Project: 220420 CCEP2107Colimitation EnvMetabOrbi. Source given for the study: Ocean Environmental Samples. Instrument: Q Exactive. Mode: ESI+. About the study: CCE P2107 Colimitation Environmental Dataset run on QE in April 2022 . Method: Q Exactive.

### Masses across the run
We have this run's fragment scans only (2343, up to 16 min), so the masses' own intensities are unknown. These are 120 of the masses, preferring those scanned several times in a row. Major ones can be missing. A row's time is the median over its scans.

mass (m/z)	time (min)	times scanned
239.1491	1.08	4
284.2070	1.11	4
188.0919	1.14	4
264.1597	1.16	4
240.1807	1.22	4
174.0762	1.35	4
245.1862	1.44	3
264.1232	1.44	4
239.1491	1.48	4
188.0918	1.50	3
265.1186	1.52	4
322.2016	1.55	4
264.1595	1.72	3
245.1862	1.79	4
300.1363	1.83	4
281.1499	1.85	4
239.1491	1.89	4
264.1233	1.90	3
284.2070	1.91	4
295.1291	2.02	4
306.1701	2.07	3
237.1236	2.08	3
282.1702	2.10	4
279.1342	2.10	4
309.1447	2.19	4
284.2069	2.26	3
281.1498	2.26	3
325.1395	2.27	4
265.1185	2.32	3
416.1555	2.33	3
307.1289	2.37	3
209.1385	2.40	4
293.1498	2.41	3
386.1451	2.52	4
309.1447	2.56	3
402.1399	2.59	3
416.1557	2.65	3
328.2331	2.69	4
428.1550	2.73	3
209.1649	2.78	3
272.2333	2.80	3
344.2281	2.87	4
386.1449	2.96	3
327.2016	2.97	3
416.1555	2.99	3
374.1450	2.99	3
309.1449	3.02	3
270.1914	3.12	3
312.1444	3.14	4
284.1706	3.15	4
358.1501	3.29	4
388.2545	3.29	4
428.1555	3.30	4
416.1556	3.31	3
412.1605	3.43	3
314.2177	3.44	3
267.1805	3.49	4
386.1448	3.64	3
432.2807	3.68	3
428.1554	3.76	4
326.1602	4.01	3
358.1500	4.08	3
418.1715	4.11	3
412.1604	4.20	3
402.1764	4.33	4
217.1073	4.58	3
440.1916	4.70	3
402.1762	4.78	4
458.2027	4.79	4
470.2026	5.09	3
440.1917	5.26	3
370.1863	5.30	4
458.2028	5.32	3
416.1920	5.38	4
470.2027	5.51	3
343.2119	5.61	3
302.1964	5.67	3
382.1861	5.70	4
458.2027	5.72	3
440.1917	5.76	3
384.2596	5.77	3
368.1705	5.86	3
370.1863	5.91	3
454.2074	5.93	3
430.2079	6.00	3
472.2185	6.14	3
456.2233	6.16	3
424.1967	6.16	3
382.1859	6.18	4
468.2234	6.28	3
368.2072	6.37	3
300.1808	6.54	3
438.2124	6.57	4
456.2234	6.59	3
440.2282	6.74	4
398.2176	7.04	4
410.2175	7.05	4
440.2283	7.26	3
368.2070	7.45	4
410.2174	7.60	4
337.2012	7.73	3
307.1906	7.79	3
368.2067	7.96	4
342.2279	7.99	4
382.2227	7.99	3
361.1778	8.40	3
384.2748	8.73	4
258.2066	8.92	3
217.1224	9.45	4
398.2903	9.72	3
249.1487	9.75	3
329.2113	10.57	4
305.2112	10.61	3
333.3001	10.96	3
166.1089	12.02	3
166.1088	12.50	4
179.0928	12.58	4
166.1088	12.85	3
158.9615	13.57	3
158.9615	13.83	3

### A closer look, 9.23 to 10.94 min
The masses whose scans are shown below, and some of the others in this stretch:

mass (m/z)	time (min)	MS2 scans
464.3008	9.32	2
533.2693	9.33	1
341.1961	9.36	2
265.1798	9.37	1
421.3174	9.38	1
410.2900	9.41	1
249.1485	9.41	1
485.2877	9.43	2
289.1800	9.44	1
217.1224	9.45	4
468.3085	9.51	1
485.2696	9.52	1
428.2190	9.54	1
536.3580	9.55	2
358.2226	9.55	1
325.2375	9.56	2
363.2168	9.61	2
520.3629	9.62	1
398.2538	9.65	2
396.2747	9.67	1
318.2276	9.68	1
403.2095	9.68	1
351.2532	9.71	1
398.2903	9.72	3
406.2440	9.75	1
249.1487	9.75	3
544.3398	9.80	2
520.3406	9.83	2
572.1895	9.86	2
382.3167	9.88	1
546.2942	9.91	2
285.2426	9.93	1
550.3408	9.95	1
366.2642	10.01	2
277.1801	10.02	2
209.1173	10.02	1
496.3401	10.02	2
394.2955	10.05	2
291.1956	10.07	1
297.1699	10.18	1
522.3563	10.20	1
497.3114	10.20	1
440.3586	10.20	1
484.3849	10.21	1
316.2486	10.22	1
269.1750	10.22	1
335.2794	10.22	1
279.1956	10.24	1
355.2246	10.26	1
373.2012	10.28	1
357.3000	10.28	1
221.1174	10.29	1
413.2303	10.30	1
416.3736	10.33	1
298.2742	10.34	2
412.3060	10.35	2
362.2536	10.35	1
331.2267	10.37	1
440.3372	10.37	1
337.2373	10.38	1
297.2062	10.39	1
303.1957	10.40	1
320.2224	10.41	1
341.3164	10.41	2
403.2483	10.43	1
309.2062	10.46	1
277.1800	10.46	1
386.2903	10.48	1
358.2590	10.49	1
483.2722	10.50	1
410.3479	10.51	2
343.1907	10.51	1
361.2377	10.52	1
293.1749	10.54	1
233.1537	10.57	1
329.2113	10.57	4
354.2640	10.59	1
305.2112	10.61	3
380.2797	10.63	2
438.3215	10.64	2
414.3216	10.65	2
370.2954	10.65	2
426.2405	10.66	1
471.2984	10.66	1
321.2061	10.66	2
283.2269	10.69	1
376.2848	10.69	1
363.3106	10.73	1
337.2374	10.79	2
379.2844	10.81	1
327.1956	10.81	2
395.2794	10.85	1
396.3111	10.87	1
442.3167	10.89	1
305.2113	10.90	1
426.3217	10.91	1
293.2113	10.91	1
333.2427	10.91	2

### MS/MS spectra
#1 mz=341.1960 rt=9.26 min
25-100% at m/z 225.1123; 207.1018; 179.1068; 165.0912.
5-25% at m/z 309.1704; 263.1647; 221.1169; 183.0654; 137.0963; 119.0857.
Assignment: The ion is C18H29O6+. Confidence 0.99.
Peaks:
  119.0857 = C9H11+
  137.0963 = C9H13O+
  165.0912 = C10H13O2+
  179.1068 = C11H15O2+
  183.0654 = C9H11O4+
  207.1018 = C12H15O3+
  221.1169 = C13H17O3+
  225.1123 = C12H17O4+
  263.1647 = C16H23O3+ loss of C2H6O3
  309.1704 = C17H25O5+ loss of CH4O

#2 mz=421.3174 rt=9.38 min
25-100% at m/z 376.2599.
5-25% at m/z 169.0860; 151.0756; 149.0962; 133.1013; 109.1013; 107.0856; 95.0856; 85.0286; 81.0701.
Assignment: Ion formula probably C23H41N4O3+. Confidence 0.56.
Peaks:
  81.0701 = C6H9+
  85.0286 = C4H5O2+
  95.0856 = C7H11+
  107.0856 = C8H11+
  109.1013 = C8H13+
  133.1013 = C10H13+
  149.0962 = C10H13O+
  151.0756 = C9H11O2+
  169.0860 = C9H13O3+
  376.2599 = C21H34N3O3+ loss of C2H7N

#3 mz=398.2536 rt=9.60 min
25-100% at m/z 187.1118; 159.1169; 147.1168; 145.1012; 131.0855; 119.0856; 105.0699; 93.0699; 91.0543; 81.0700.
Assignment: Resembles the [M+NH4]+ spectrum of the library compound (CC1CCC2(C)C(CC(O)C(O)C23CO3)C1(C)CCC1=CC(=O)OC1O, m/z 384.2381); the precursor differs by +CH2. That gives C21H32O6 ([M+NH4]+). The scaffold is a hypothesis.
Peaks:
  81.0700 = C6H9+
  91.0543 = C7H7+
  93.0699 = C7H9+
  105.0699 = C8H9+
  119.0856 = C9H11+
  131.0855 = C10H11+
  145.1012 = C11H13+
  147.1168 = C11H15+
  159.1169 = C12H15+
  187.1118 = C13H15O+

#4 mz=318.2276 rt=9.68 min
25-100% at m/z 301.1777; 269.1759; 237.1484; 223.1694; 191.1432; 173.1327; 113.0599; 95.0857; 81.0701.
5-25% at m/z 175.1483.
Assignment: C16H32NO5+; most likely C16H28O5 as [M+NH4]+. No structure assigned. Confidence 0.93.
Peaks:
  81.0701 = C6H9+
  95.0857 = C7H11+
  113.0599 = C6H9O2+
  173.1327 = C13H17+
  175.1483 = C13H19+
  191.1432 = C13H19O+
  223.1694 = C14H23O2+
  237.1484 = C14H21O3+
  269.1759 = C15H25O4+

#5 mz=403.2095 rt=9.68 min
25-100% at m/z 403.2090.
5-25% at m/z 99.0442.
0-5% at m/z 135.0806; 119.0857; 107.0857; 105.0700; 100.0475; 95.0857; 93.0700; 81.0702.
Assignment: Elutes with scan 3, and the two masses fit one molecule, C21H32O6, as [M+NH4]+ there and [M+Na]+ here. That would make the ion C21H32NaO6+.
Peaks:
  81.0702 = C6H9+
  93.0700 = C7H9+
  95.0857 = C7H11+
  99.0442 = C5H7O2+
  105.0700 = C8H9+
  107.0857 = C8H11+
  119.0857 = C9H11+
  135.0806 = C9H11O+
  403.2090 = precursor

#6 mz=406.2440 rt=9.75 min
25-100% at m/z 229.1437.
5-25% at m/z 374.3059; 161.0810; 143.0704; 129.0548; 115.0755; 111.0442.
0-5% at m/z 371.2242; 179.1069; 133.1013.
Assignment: C19H36NO8+; most likely C19H32O8 as [M+NH4]+. No structure assigned. Confidence 0.96.
Peaks:
  111.0442 = C6H7O2+
  115.0755 = C6H11O2+
  129.0548 = C6H9O3+
  133.1013 = C10H13+
  143.0704 = C7H11O3+
  161.0810 = C7H13O4+
  179.1069 = C11H15O2+
  229.1437 = C12H21O4+

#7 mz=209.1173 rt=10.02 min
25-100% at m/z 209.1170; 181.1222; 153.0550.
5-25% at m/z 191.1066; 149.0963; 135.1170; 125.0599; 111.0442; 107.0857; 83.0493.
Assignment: Level 3: related to the [M+H-2H2O]+ ion of Dihydrojasmonic Acid, CCCCCC1C(=O)CCC1CC(=O)O, with +O2 (+31.9898 Da). That gives C12H17O3+. Treat the relationship as a lead only.
Peaks:
  83.0493 = C5H7O+
  107.0857 = C8H11+
  111.0442 = C6H7O2+ loss of C6H10O
  125.0599 = C7H9O2+ loss of C5H8O
  135.1170 = C10H15+ loss of C2H2O3
  149.0963 = C10H13O+ loss of C2H4O2
  153.0550 = C8H9O3+ loss of C4H8
  181.1222 = C11H17O2+ loss of CO
  191.1066 = C12H15O2+ loss of H2O
  209.1170 = precursor

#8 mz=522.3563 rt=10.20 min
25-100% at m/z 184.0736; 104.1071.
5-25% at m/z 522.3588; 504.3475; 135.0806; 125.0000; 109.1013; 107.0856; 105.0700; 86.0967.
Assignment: [M+H]+ of LPC 18:1, C26H52NO7P (rule-based lipid annotation). The chain is known only by its carbons and double bonds.
Peaks:
  86.0967 = C5H12N+
  104.1071 = C5H14NO+
  105.0700 = C8H9+
  107.0856 = C8H11+
  109.1013 = C8H13+
  125.0000 = C2H6O4P+
  135.0806 = C9H11O+
  184.0736 = C5H15NO4P+
  522.3588 = precursor

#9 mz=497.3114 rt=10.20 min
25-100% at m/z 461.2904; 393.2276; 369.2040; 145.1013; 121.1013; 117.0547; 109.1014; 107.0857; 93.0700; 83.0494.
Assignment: The ion is C27H45O8+. Confidence 0.91.
Peaks:
  83.0494 = C5H7O+
  93.0700 = C7H9+
  107.0857 = C8H11+
  109.1014 = C8H13+
  117.0547 = C5H9O3+
  121.1013 = C9H13+
  145.1013 = C11H13+
  393.2276 = C22H33O6+
  461.2904 = C27H41O6+ loss of 2 H2O

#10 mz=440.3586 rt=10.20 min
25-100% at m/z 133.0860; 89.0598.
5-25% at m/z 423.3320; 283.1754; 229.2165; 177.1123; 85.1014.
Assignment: C22H50NO7+; most likely C22H46O7 as [M+NH4]+. No structure assigned. Confidence 1.00.
Peaks:
  85.1014 = C6H13+
  89.0598 = C4H9O2+
  133.0860 = C6H13O3+
  177.1123 = C8H17O4+
  229.2165 = C14H29O2+
  283.1754 = C12H27O7+
  423.3320 = C22H47O7+ loss of NH3
Ranked candidates for C22H46O7 [M+NH4]+:
  CCCCCCCCCCOCCOCCOCCOCCOCCOCCO 0.45
  CC(C)CCCCCCCOCCOCCOCCOCCOCCOCCO 0.06
  not listed 0.49

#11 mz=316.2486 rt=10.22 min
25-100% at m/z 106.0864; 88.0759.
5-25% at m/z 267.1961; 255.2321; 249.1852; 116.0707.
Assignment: The ion is C17H34NO4+. Confidence 1.00.
Peaks:
  88.0759 = C4H10NO+
  106.0864 = C4H12NO2+
  116.0707 = C5H10NO2+
  249.1852 = C16H25O2+
  255.2321 = C16H31O2+ loss of CH3NO2
  267.1961 = C16H27O3+

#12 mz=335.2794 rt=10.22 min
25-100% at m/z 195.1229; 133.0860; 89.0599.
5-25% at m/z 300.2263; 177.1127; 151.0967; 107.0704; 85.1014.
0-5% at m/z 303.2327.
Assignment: C18H39O5+; most likely C18H38O5 as [M+H]+. No structure assigned. Confidence 0.97.
Peaks:
  85.1014 = C6H13+
  107.0704 = C4H11O3+
  151.0967 = C6H15O4+
  195.1229 = C8H19O5+

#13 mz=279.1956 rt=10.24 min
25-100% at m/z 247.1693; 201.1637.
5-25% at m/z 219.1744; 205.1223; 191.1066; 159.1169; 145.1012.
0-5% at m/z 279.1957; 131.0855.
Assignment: The ion is C17H27O3+. Confidence 1.00.
Peaks:
  131.0855 = C10H11+
  145.1012 = C11H13+
  159.1169 = C12H15+
  191.1066 = C12H15O2+ loss of C5H12O
  201.1637 = C15H21+ loss of C2H6O3
  205.1223 = C13H17O2+ loss of C4H10O
  219.1744 = C15H23O+ loss of C2H4O2
  247.1693 = C16H23O2+ loss of CH4O
  279.1957 = precursor

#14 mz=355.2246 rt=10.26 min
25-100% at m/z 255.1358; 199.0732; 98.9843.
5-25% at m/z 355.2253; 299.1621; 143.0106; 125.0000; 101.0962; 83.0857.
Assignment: C16H36O6P+; most likely C16H35O6P as [M+H]+. No structure assigned. Confidence 0.99.
Peaks:
  83.0857 = C6H11+
  98.9843 = H4O4P+
  101.0962 = C6H13O+
  125.0000 = C2H6O4P+
  143.0106 = C2H8O5P+
  199.0732 = C6H16O5P+
  255.1358 = C10H24O5P+
  299.1621 = C12H28O6P+ loss of C4H8
  355.2253 = precursor
Ranked candidates for C16H35O6P [M+H]+:
  CCCCOCCOP(=O)(OCCCC)OCCOCCCC (in silico) 0.22
  not listed 0.78

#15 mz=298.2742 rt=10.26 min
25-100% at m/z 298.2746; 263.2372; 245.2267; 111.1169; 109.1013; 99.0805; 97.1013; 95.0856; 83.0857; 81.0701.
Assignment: The ion is C18H36NO2+. Confidence 1.00.
Peaks:
  81.0701 = C6H9+
  83.0857 = C6H11+
  95.0856 = C7H11+
  97.1013 = C7H13+
  99.0805 = C6H11O+
  109.1013 = C8H13+
  111.1169 = C8H15+
  245.2267 = C18H29+ loss of 2 H2O + NH3
  263.2372 = C18H31O+ loss of H2O + NH3
  298.2746 = precursor

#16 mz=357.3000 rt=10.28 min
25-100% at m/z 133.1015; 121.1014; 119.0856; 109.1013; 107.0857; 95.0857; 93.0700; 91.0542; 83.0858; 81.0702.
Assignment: Likely the lipid MG 18:1 (C21H40O4, [M+H]+). Confidence 0.80.
Peaks:
  81.0702 = C6H9+
  83.0858 = C6H11+
  91.0542 = C7H7+
  93.0700 = C7H9+
  95.0857 = C7H11+
  107.0857 = C8H11+
  109.1013 = C8H13+
  119.0856 = C9H11+
  121.1014 = C9H13+
  133.1015 = C10H13+

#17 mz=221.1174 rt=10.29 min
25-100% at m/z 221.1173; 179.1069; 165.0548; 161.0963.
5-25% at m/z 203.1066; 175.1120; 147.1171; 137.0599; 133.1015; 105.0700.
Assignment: The ion is C13H17O3+. Confidence 1.00.
Peaks:
  105.0700 = C8H9+
  133.1015 = C10H13+ loss of C3H4O3
  137.0599 = C8H9O2+ loss of C5H8O
  147.1171 = C11H15+ loss of C2H2O3
  161.0963 = C11H13O+ loss of C2H4O2
  165.0548 = C9H9O3+ loss of C4H8
  175.1120 = C12H15O+ loss of CH2O2
  179.1069 = C11H15O2+ loss of C2H2O
  203.1066 = C13H15O2+ loss of H2O
  221.1173 = precursor

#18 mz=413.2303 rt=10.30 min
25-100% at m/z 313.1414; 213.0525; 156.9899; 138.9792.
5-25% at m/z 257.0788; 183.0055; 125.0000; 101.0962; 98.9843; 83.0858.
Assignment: C18H38O8P+; most likely C18H37O8P as [M+H]+. No structure assigned. Confidence 0.95.
Peaks:
  83.0858 = C6H11+
  98.9843 = H4O4P+
  101.0962 = C6H13O+
  125.0000 = C2H6O4P+
  138.9792 = C2H4O5P+
  156.9899 = C2H6O6P+
  183.0055 = C4H8O6P+
  213.0525 = C6H14O6P+
  257.0788 = C8H18O7P+
  313.1414 = C12H26O7P+
Ranked candidates for C18H37O8P [M+H]+:
  CCCCOCCOP(=O)(OCCOCCCC)OCC(=O)OCCCC (in silico) 0.17
  not listed 0.83

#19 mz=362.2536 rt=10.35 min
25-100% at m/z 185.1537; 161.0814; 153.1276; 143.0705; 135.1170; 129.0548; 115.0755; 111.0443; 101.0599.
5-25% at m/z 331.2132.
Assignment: C18H36NO6+; most likely C18H32O6 as [M+NH4]+. No structure assigned. Confidence 0.96.
Peaks:
  101.0599 = C5H9O2+
  111.0443 = C6H7O2+
  115.0755 = C6H11O2+
  129.0548 = C6H9O3+
  135.1170 = C10H15+
  143.0705 = C7H11O3+
  153.1276 = C10H17O+
  161.0814 = C7H13O4+
  185.1537 = C11H21O2+

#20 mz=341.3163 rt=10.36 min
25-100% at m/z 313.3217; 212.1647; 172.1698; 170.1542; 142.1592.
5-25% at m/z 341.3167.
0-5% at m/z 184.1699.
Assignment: C20H41N2O2+; most likely C20H40N2O2 as [M+H]+. No structure assigned. Confidence 0.99.
Peaks:
  142.1592 = C9H20N+
  170.1542 = C10H20NO+
  172.1698 = C10H22NO+
  184.1699 = C11H22NO+
  212.1647 = C12H22NO2+
  313.3217 = C19H41N2O+ loss of CO
  341.3167 = precursor

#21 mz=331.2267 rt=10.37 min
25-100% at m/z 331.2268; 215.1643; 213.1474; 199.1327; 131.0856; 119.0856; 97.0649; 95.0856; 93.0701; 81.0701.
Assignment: The ion is C21H31O3+. Confidence 0.99.
Peaks:
  81.0701 = C6H9+
  93.0701 = C7H9+
  95.0856 = C7H11+
  97.0649 = C6H9O+
  119.0856 = C9H11+
  131.0856 = C10H11+
  199.1327 = C11H19O3+
  215.1643 = C12H23O3+
  331.2268 = precursor

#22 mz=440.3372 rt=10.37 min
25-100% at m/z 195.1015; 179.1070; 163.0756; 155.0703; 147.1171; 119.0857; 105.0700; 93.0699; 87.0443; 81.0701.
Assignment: Ion formula probably C25H46NO5+. Confidence 0.72.
Peaks:
  81.0701 = C6H9+
  87.0443 = C4H7O2+
  93.0699 = C7H9+
  105.0700 = C8H9+
  119.0857 = C9H11+
  147.1171 = C11H15+
  155.0703 = C8H11O3+
  163.0756 = C10H11O2+
  179.1070 = C11H15O2+
  195.1015 = C11H15O3+

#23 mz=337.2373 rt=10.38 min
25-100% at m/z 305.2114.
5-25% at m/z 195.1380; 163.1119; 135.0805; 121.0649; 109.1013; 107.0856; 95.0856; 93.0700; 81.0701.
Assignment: The ion is C20H33O4+. Confidence 1.00.
Peaks:
  81.0701 = C6H9+
  93.0700 = C7H9+
  95.0856 = C7H11+
  107.0856 = C8H11+
  109.1013 = C8H13+
  121.0649 = C8H9O+
  135.0805 = C9H11O+
  163.1119 = C11H15O+
  195.1380 = C12H19O2+
  305.2114 = C19H29O3+ loss of CH4O

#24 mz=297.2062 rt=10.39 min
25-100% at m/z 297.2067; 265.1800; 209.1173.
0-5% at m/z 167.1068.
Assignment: C17H29O4+; most likely C17H28O4 as [M+H]+. No structure assigned. Confidence 0.74.
Peaks:
  167.1068 = C10H15O2+
  209.1173 = C12H17O3+ loss of C5H12O
  265.1800 = C16H25O3+ loss of CH4O
  297.2067 = precursor

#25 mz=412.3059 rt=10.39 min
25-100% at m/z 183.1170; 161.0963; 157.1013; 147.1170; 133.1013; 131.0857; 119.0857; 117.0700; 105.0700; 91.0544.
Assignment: The ion is C23H42NO5+. Confidence 0.97.
Peaks:
  91.0544 = C7H7+
  105.0700 = C8H9+
  117.0700 = C9H9+
  119.0857 = C9H11+
  131.0857 = C10H11+
  133.1013 = C10H13+
  147.1170 = C11H15+
  157.1013 = C12H13+
  161.0963 = C11H13O+
  183.1170 = C14H15+

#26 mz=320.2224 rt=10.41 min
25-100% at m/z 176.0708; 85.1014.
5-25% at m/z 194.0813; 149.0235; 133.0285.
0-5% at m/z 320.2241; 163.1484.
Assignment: C19H30NO3+; most likely C19H29NO3 as [M+H]+. No structure assigned. Confidence 0.95.
Peaks:
  85.1014 = C6H13+
  133.0285 = C8H5O2+
  149.0235 = C8H5O3+
  163.1484 = C12H19+
  176.0708 = C10H10NO2+
  194.0813 = C10H12NO3+
  320.2241 = precursor

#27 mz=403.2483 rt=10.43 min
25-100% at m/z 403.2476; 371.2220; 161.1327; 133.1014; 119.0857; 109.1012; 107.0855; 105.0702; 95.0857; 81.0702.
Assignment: The ion is C24H35O5+. Confidence 1.00.
Peaks:
  81.0702 = C6H9+
  95.0857 = C7H11+
  105.0702 = C8H9+
  107.0855 = C8H11+
  109.1012 = C8H13+
  119.0857 = C9H11+
  133.1014 = C10H13+
  161.1327 = C12H17+
  371.2220 = C23H31O4+ loss of CH4O
  403.2476 = precursor

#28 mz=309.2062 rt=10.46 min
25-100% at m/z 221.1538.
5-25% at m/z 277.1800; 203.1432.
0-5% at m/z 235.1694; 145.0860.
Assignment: The ion is C18H29O4+. Confidence 0.98.
Peaks:
  145.0860 = C7H13O3+
  203.1432 = C14H19O+
  221.1538 = C14H21O2+ loss of C4H8O2
  235.1694 = C15H23O2+ loss of C3H6O2
  277.1800 = C17H25O3+ loss of CH4O

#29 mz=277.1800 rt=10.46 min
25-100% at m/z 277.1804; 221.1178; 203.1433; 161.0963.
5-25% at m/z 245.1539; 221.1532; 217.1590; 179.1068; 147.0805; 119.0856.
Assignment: The ion is C17H25O3+. Confidence 1.00.
Peaks:
  119.0856 = C9H11+
  147.0805 = C10H11O+
  161.0963 = C11H13O+
  179.1068 = C11H15O2+ loss of C6H10O
  203.1433 = C14H19O+ loss of C3H6O2
  217.1590 = C15H21O+ loss of C2H4O2
  221.1178 = C13H17O3+ loss of C4H8
  221.1532 = C14H21O2+ loss of C3H4O
  245.1539 = C16H21O2+ loss of CH4O
  277.1804 = precursor

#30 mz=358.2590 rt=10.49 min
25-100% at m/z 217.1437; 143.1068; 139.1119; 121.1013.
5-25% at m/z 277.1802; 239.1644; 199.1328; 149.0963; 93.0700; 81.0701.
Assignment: The ion is C19H36NO5+. Confidence 0.91.
Peaks:
  81.0701 = C6H9+
  93.0700 = C7H9+
  121.1013 = C9H13+
  139.1119 = C9H15O+
  143.1068 = C8H15O2+
  149.0963 = C10H13O+
  199.1328 = C11H19O3+
  217.1437 = C11H21O4+
  239.1644 = C14H23O3+
  277.1802 = C17H25O3+

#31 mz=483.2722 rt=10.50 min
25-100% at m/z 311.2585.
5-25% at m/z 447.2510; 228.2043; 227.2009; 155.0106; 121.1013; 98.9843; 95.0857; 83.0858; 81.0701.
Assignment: C22H44O9P+; most likely C22H43O9P as [M+H]+. No structure assigned. Confidence 0.98.
Peaks:
  81.0701 = C6H9+
  83.0858 = C6H11+
  95.0857 = C7H11+
  98.9843 = H4O4P+
  121.1013 = C9H13+
  155.0106 = C3H8O5P+
  227.2009 = C14H27O2+
  311.2585 = C19H35O3+
  447.2510 = C22H40O7P+ loss of 2 H2O

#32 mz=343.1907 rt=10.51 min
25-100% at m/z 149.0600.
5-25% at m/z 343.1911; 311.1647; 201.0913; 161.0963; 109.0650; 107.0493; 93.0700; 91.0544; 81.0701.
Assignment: The ion is C21H27O4+. Confidence 1.00.
Peaks:
  81.0701 = C6H9+
  91.0544 = C7H7+
  93.0700 = C7H9+
  107.0493 = C7H7O+
  109.0650 = C7H9O+
  149.0600 = C9H9O2+
  161.0963 = C11H13O+
  201.0913 = C13H13O2+
  311.1647 = C20H23O3+ loss of CH4O
  343.1911 = precursor

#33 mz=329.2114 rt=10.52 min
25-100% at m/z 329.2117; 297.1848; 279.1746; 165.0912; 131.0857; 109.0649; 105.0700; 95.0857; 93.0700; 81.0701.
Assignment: The ion is C21H29O3+. Confidence 1.00.
Peaks:
  81.0701 = C6H9+
  93.0700 = C7H9+
  95.0857 = C7H11+
  105.0700 = C8H9+
  109.0649 = C7H9O+
  131.0857 = C10H11+
  165.0912 = C10H13O2+
  279.1746 = C20H23O+
  297.1848 = C20H25O2+ loss of CH4O
  329.2117 = precursor

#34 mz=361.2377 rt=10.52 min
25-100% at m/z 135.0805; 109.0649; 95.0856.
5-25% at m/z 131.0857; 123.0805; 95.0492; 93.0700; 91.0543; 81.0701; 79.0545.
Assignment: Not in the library, but it fragments like Hydrocortisone (CC12CCC(=O)C=C1CCC1C2C(O)CC2(C)C1CCC2(O)C(=O)CO) offset by -1.9793 = +CH2 -O. So [M+H]+ of C22H32O4. Treat the relationship as a lead only.
Peaks:
  79.0545 = C6H7+
  81.0701 = C6H9+
  91.0543 = C7H7+
  93.0700 = C7H9+
  95.0492 = C6H7O+
  95.0856 = C7H11+
  109.0649 = C7H9O+
  123.0805 = C8H11O+
  131.0857 = C10H11+
  135.0805 = C9H11O+

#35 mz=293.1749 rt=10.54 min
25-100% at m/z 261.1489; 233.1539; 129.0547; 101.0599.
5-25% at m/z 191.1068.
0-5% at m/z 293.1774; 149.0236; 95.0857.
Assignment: C17H25O4+; most likely C17H24O4 as [M+H]+. No structure assigned. Confidence 1.00.
Peaks:
  95.0857 = C7H11+
  101.0599 = C5H9O2+
  129.0547 = C6H9O3+
  149.0236 = C8H5O3+
  191.1068 = C12H15O2+
  233.1539 = C15H21O2+ loss of C2H4O2
  261.1489 = C16H21O3+ loss of CH4O
  293.1774 = precursor
Ranked candidates for C17H24O4 [M+H]+:
  COC(=O)CCCC(=O)c1cc(C(C)C)c(OC)cc1C 0.11
  methyl 5-(4-ethoxy-2,3,6-trimethylphenyl)-5-oxopentanoate, CCOc1cc(C)c(C(=O)CCCC(=O)OC)c(C)c1C 0.06
  not listed 0.83

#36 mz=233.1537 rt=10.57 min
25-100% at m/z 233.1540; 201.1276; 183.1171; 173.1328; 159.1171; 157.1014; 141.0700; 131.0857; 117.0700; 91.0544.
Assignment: The ion is C15H21O2+. Confidence 1.00.
Peaks:
  91.0544 = C7H7+
  117.0700 = C9H9+
  131.0857 = C10H11+
  157.1014 = C12H13+ loss of C3H8O2
  159.1171 = C12H15+ loss of C3H6O2
  173.1328 = C13H17+ loss of C2H4O2
  183.1171 = C14H15+
  201.1276 = C14H17O+ loss of CH4O
  233.1540 = precursor

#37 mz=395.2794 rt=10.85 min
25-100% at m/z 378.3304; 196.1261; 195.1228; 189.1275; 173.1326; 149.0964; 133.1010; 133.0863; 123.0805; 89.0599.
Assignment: C23H39O5+; most likely C23H38O5 as [M+H]+. No structure assigned. Confidence 0.89.
Peaks:
  123.0805 = C8H11O+
  133.1010 = C10H13+
  149.0964 = C10H13O+
  173.1326 = C13H17+
  189.1275 = C13H17O+
  195.1228 = C8H19O5+

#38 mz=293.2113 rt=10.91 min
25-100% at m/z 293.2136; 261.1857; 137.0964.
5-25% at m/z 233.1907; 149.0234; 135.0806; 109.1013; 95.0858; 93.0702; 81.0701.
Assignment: Neutral losses: CH4O to 261.1857, C2H4O2 to 233.1907. Formula candidates: C18H29O3+ 0.89. Assuming C18H29O3+: fragments: 261.1857 C17H25O2+, 233.1907 C16H25O+, 137.0964 C9H13O+, 135.0806 C9H11O+, 109.1013 C8H13+, 95.0858 C7H11+, 93.0702 C7H9+, 81.0701 C6H9+. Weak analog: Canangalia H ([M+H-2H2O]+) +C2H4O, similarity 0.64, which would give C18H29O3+.

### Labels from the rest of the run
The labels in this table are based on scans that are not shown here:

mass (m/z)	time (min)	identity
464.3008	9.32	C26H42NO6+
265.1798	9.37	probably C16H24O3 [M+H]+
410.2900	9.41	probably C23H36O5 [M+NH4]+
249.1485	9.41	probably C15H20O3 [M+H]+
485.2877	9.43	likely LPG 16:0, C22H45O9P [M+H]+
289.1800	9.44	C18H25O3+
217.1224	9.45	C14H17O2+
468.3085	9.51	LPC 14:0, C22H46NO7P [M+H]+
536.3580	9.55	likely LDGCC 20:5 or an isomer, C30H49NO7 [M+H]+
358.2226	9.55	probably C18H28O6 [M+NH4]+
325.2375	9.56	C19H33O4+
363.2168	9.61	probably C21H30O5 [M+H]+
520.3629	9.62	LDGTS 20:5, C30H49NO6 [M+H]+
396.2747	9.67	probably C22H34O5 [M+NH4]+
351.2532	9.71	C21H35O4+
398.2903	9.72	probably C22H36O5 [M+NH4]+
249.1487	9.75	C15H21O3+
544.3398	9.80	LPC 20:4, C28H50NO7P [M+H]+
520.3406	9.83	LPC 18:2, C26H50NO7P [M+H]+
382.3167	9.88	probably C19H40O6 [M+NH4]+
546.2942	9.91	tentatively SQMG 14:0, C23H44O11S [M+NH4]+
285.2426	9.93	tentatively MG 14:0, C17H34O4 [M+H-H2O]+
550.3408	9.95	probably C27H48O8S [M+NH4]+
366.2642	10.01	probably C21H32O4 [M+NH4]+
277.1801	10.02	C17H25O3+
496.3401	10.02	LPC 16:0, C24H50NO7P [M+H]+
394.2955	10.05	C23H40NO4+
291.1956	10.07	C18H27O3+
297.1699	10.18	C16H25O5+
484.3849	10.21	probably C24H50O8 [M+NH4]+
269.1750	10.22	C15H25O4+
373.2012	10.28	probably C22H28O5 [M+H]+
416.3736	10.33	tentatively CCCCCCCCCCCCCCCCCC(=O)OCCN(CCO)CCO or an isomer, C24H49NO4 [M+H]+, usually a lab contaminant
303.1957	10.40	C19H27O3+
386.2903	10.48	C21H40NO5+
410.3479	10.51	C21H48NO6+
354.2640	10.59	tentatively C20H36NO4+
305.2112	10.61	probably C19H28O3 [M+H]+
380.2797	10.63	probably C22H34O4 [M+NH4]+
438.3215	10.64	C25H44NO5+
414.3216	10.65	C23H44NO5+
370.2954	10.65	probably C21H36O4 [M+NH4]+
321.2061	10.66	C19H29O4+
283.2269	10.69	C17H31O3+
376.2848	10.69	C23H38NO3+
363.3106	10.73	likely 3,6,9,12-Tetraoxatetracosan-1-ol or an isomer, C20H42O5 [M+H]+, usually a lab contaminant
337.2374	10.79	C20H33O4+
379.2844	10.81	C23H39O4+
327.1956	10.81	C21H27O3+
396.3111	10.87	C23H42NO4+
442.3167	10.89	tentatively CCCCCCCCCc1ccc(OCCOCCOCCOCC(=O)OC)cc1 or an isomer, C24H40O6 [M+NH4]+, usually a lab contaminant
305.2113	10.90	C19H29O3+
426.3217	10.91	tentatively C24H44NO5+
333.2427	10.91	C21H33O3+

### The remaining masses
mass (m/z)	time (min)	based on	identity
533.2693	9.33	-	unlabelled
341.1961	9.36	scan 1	C18H29O6+
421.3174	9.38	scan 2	tentatively C23H41N4O3+
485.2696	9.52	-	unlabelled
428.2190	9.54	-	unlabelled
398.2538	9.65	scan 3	probably C21H32O6 [M+NH4]+
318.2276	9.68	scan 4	probably C16H28O5 [M+NH4]+
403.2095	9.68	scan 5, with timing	probably [M+Na]+ of the molecule that gives 398.2538 (C21H32O6)
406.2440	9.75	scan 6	probably C19H32O8 [M+NH4]+
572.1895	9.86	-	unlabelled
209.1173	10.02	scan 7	C12H17O3+
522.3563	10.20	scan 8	LPC 18:1, C26H52NO7P [M+H]+
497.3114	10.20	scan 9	C27H45O8+
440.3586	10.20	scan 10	probably C22H46O7 [M+NH4]+
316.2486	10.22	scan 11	C17H34NO4+
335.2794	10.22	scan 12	probably C18H38O5 [M+H]+
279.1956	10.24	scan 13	C17H27O3+
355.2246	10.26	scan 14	probably C16H35O6P [M+H]+
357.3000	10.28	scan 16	likely MG 18:1, C21H40O4 [M+H]+
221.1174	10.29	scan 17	C13H17O3+
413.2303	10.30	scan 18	probably C18H37O8P [M+H]+
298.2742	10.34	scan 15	C18H36NO2+
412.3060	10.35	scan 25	C23H42NO5+
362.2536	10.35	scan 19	probably C18H32O6 [M+NH4]+
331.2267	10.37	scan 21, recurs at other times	C21H31O3+ (perhaps background, or a peak's tail)
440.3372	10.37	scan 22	tentatively C25H46NO5+
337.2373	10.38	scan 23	C20H33O4+
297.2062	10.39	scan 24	probably C17H28O4 [M+H]+
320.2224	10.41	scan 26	probably C19H29NO3 [M+H]+
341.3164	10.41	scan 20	probably C20H40N2O2 [M+H]+
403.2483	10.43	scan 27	C24H35O5+
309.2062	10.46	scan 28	C18H29O4+
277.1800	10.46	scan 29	C17H25O3+
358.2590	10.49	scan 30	C19H36NO5+
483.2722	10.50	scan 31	probably C22H43O9P [M+H]+
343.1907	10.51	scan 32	C21H27O4+
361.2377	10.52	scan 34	probably C22H32O4 [M+H]+
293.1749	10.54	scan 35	probably C17H24O4 [M+H]+
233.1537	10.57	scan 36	C15H21O2+
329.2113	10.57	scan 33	C21H29O3+
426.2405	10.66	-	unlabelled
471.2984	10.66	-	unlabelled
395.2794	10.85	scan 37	probably C23H38O5 [M+H]+
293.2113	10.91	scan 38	unlabelled

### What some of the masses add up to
- At 9.65 min, 2 masses probably come from one molecule, C21H32O6: 398.2538 [M+NH4]+ and 403.2095 [M+Na]+.